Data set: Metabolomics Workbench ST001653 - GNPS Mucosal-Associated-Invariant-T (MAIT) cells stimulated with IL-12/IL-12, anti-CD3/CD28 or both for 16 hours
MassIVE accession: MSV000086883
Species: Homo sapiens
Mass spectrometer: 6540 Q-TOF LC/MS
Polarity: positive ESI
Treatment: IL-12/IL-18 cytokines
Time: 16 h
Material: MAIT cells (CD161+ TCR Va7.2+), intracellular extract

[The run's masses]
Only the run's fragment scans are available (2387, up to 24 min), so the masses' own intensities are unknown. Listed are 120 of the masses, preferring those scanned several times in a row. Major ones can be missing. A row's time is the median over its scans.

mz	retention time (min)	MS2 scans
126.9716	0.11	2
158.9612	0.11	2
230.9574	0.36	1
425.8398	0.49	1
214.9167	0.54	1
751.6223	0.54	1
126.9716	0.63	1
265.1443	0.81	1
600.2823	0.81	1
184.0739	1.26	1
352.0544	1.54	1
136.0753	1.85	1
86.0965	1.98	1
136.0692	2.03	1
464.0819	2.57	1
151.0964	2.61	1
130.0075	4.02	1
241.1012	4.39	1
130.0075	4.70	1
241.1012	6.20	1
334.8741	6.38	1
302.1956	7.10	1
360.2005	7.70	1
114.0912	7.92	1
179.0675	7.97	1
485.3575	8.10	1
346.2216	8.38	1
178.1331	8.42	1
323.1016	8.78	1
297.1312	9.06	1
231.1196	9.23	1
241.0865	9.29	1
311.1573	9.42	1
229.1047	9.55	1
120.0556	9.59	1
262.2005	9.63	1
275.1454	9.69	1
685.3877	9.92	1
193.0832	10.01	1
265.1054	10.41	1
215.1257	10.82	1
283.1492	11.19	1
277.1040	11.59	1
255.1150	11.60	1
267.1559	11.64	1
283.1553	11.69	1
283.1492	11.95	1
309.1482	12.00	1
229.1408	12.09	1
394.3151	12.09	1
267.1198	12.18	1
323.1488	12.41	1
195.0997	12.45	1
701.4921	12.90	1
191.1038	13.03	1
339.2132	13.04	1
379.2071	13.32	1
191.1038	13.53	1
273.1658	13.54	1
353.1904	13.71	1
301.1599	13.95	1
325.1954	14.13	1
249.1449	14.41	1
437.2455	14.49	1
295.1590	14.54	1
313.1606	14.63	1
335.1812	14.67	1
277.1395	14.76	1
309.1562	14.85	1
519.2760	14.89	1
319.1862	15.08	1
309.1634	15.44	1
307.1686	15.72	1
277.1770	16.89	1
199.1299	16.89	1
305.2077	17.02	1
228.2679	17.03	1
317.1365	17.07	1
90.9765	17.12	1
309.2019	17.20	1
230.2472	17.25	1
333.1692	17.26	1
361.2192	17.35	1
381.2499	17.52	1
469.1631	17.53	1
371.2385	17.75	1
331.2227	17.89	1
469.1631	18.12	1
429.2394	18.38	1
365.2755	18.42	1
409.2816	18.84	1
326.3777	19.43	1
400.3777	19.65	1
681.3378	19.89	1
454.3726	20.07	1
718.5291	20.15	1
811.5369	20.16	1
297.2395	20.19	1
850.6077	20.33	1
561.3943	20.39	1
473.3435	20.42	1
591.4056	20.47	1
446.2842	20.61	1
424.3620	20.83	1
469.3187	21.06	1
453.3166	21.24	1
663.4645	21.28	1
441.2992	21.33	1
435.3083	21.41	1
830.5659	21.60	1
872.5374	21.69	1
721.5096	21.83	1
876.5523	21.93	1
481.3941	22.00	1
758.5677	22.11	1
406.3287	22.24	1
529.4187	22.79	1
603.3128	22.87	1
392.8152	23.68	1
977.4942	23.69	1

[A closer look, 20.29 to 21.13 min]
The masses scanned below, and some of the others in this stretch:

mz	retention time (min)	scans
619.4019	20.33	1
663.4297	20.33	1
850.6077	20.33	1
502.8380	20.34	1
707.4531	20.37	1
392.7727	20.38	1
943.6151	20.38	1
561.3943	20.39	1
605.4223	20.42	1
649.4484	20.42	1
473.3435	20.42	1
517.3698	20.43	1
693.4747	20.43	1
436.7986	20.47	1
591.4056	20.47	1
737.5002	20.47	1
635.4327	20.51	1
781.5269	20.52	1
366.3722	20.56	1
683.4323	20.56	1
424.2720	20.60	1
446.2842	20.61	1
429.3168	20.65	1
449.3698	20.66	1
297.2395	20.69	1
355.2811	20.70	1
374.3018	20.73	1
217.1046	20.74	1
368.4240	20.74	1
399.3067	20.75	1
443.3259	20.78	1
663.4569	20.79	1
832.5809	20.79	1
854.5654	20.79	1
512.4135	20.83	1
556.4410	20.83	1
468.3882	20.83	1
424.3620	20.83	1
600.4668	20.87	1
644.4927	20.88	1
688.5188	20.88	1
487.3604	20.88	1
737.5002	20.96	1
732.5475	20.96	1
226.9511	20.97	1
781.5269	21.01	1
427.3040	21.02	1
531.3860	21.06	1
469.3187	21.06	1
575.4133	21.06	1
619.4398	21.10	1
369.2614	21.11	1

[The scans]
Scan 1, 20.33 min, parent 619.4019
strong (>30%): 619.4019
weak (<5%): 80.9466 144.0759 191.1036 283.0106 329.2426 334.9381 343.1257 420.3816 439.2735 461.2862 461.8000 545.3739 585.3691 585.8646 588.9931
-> The ion is C30H60NaO11+. This ion alone may not settle the call.

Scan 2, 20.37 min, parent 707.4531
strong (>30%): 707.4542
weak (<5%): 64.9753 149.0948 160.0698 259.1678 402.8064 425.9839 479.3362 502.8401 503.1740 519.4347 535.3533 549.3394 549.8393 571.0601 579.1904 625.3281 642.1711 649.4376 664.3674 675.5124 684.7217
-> Best ion formula, uncertain: C34H68NaO13+. This ion alone may not settle the call.

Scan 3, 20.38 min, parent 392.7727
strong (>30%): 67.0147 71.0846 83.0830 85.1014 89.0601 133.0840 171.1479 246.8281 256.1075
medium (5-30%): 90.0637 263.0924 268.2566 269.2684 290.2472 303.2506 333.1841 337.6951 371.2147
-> Unknown.

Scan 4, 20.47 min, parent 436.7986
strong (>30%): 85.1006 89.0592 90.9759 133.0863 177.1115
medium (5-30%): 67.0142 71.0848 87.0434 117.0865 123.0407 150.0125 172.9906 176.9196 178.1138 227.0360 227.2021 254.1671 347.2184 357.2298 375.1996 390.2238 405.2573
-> Not annotated.

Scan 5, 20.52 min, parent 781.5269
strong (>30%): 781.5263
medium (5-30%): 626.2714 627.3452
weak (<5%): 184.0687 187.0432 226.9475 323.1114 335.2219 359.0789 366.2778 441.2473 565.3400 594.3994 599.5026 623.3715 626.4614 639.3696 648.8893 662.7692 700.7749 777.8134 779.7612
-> Best ion formula, uncertain: C38H78NaO14+. This ion alone may not settle the call.

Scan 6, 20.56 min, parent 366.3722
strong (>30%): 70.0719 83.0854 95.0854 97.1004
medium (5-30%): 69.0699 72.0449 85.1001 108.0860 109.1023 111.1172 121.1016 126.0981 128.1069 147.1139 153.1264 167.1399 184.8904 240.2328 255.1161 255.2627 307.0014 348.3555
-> Tentatively the lipid FA 24:1 amide (C24H47NO, [M+H]+). Confidence 0.54.
Assigned peaks:
- 69.0699: C5H9+
- 72.0449: C3H6NO+
- 83.0854: C6H11+
- 85.1001: C6H13+
- 95.0854: C7H11+
- 97.1004: C7H13+
- 111.1172: C8H15+
- 121.1016: C9H13+
- 128.1069: C7H14NO+
- 153.1264: C10H17O+
- 240.2328: C15H30NO+ loss of C9H18

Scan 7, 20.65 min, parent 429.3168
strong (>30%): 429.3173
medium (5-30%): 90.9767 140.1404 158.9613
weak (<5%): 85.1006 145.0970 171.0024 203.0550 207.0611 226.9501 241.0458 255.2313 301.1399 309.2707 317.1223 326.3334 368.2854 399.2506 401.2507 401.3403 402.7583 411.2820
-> Unassigned.

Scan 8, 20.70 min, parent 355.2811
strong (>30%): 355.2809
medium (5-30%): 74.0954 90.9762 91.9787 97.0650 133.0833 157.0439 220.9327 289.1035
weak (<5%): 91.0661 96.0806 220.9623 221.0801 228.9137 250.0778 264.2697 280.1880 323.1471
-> Unassigned.

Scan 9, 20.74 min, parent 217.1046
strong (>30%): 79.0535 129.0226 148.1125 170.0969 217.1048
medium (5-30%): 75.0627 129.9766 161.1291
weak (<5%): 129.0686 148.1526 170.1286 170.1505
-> No annotation.

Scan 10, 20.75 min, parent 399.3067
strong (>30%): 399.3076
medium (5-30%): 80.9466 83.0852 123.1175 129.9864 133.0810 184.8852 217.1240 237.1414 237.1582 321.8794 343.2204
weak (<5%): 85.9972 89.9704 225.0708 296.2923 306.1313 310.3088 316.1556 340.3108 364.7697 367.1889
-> Not annotated.

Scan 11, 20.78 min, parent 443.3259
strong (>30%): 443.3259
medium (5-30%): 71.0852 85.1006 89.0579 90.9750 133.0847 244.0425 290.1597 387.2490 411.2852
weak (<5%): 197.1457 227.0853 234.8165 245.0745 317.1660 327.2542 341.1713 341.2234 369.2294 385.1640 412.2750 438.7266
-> Unassigned.

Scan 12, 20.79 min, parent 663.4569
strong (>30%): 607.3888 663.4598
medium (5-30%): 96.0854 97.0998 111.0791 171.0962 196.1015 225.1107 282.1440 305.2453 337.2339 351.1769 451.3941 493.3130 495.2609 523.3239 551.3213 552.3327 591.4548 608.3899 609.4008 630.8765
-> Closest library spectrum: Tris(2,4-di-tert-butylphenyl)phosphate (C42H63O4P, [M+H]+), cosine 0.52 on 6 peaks; too weak to name it.

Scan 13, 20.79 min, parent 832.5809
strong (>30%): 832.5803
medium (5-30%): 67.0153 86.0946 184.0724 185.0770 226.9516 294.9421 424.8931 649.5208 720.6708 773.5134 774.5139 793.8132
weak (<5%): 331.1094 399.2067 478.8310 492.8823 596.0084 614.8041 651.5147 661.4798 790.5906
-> Best ion formula, uncertain: C46H84NNaO8P+.

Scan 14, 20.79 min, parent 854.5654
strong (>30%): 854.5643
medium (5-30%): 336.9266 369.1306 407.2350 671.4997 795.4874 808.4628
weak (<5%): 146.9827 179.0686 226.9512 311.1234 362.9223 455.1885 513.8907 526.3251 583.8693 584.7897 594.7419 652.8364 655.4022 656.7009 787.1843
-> Best ion formula, uncertain: C48H82NNaO8P+.

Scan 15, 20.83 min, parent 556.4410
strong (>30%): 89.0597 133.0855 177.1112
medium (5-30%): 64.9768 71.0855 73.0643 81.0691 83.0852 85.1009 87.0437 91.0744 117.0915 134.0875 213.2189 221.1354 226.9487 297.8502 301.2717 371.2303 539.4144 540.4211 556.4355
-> Ion C28H62NO9+, likely [M+NH4]+ of C28H58O9; structure open. Confidence 1.00. Class: Organooxygen compounds.
Chance of each structure for C28H58O9 [M+NH4]+:
- Octaethylene glycol monododecyl ether, CCCCCCCCCCCCOCCOCCOCCOCCOCCOCCOCCOCCO (50%)
- CCCCCCOCCOCCOCCOCCOCCOCCOCCOCCOCCCCCC (4%)
- something else (46%)
Assigned peaks:
- 71.0855: C5H11+
- 73.0643: C4H9O+
- 81.0691: C6H9+
- 83.0852: C6H11+
- 85.1009: C6H13+
- 87.0437: C4H7O2+
- 89.0597: C4H9O2+
- 91.0744: C4H11O2+
- 117.0915: C6H13O2+
- 133.0855: C6H13O3+
- 177.1112: C8H17O4+
- 301.2717: C18H37O3+
- 539.4144: C28H59O9+ loss of NH3
- 556.4355: precursor

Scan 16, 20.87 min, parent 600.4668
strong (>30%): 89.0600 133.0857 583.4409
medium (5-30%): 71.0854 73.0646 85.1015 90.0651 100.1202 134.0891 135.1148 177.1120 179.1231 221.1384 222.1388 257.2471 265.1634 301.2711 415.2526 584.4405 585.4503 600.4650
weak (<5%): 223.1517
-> C30H62O10, [M+NH4]+: Polidocanol or an isomer (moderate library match). CCCCCCCCCCCCOCCOCCOCCOCCOCCOCCOCCOCCOCCO Chain isomers are possible. Belongs to Organooxygen compounds.
Assigned peaks:
- 71.0854: C5H11+
- 73.0646: C4H9O+
- 85.1015: C6H13+
- 89.0600: C4H9O2+
- 133.0857: C6H13O3+
- 177.1120: C8H17O4+
- 221.1384: C10H21O5+
- 257.2471: C16H33O2+
- 265.1634: C12H25O6+
- 415.2526: C18H39O10+ loss of C12H27N
- 583.4409: C30H63O10+ loss of NH3
- 600.4650: precursor

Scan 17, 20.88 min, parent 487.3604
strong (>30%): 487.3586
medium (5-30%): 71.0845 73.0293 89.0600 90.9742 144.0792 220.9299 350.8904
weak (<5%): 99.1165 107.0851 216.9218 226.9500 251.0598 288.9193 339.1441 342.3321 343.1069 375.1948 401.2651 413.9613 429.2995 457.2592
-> No annotation.

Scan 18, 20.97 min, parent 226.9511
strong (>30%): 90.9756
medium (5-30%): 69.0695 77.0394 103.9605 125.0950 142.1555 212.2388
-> No annotation.

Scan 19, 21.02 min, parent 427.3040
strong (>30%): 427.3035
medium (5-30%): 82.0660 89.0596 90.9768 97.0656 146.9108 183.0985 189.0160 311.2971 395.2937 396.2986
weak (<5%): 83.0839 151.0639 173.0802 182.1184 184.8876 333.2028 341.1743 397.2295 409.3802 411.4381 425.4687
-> Unknown.

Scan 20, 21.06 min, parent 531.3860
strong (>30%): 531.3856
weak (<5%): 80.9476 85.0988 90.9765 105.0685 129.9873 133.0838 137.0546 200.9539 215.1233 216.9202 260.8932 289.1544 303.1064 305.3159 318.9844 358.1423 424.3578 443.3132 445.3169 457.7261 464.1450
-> Best ion formula, uncertain: C27H56NaO8+. A better scan would help confirm this.

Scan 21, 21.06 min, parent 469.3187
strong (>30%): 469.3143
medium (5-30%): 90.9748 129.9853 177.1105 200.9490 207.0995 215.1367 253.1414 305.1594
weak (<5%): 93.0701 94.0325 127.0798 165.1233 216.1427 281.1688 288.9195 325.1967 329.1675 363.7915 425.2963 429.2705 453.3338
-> No annotation.

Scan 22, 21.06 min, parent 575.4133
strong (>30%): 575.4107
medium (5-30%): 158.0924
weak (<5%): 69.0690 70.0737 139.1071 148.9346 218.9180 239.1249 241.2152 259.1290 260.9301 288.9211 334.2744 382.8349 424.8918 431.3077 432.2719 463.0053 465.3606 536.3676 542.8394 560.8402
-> The ion is C29H60NaO9+. This ion alone may not settle the call.

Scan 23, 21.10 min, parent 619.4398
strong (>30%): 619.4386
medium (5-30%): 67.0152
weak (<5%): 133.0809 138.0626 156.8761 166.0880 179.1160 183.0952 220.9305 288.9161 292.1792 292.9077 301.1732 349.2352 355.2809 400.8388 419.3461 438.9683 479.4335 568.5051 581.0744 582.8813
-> Best ion formula, uncertain: C31H64NaO10+. This ion alone may not settle the call.

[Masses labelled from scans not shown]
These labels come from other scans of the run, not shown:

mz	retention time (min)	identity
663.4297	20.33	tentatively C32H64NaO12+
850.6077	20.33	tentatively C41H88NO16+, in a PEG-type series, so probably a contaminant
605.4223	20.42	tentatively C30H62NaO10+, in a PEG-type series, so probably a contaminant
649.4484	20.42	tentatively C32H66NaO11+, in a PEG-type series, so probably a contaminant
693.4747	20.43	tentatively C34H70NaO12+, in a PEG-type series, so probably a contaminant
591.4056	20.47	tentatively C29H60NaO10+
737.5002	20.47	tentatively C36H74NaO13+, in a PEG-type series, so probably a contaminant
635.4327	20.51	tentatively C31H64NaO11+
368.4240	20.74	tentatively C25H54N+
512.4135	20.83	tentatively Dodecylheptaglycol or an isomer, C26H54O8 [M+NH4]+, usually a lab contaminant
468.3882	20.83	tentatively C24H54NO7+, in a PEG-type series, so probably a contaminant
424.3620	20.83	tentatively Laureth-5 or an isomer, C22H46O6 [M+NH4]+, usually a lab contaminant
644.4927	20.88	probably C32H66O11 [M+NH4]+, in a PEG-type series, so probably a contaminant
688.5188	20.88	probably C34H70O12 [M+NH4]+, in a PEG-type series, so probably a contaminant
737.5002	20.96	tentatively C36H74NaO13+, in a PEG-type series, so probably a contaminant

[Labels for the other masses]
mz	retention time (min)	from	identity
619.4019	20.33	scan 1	probably C30H60NaO11+
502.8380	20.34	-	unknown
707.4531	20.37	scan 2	tentatively C34H68NaO13+
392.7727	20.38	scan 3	unknown
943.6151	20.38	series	probably a PEG-type polymer or detergent, in a series with steps of C2H4O
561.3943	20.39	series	probably a PEG-type polymer or detergent, in a series with steps of C2H4O
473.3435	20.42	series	probably a PEG-type polymer or detergent, in a series with steps of C2H4O
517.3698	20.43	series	probably a PEG-type polymer or detergent, in a series with steps of C2H4O
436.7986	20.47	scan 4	unknown
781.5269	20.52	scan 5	tentatively C38H78NaO14+, in a PEG-type series, so probably a contaminant
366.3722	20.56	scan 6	tentatively FA 24:1 amide, C24H47NO [M+H]+, usually a lab contaminant
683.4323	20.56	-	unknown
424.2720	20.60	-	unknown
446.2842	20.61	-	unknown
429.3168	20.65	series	probably a PEG-type polymer or detergent, in a series with steps of C2H4O
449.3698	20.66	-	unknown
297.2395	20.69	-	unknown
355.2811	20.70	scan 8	unknown
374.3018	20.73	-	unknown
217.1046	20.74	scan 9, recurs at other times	unknown (perhaps background, or a peak's tail)
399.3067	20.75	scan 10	unknown
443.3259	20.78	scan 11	unknown
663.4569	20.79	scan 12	unknown
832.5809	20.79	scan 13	tentatively C46H84NNaO8P+
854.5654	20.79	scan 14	tentatively C48H82NNaO8P+
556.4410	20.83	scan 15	probably C28H58O9 [M+NH4]+, in a PEG-type series, so probably a contaminant
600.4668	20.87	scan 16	tentatively Polidocanol or an isomer, C30H62O10 [M+NH4]+, usually a lab contaminant
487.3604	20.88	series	probably a PEG-type polymer or detergent, in a series with steps of C2H4O
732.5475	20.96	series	probably a PEG-type polymer or detergent, in a series with steps of C2H4O
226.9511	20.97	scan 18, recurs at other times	unknown (perhaps background, or a peak's tail)
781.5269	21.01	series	probably a PEG-type polymer or detergent, in a series with steps of C2H4O
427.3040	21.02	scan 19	unknown
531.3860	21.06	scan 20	tentatively C27H56NaO8+, in a PEG-type series, so probably a contaminant
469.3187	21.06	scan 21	unknown
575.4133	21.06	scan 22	probably C29H60NaO9+, in a PEG-type series, so probably a contaminant
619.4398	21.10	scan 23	tentatively C31H64NaO10+, in a PEG-type series, so probably a contaminant
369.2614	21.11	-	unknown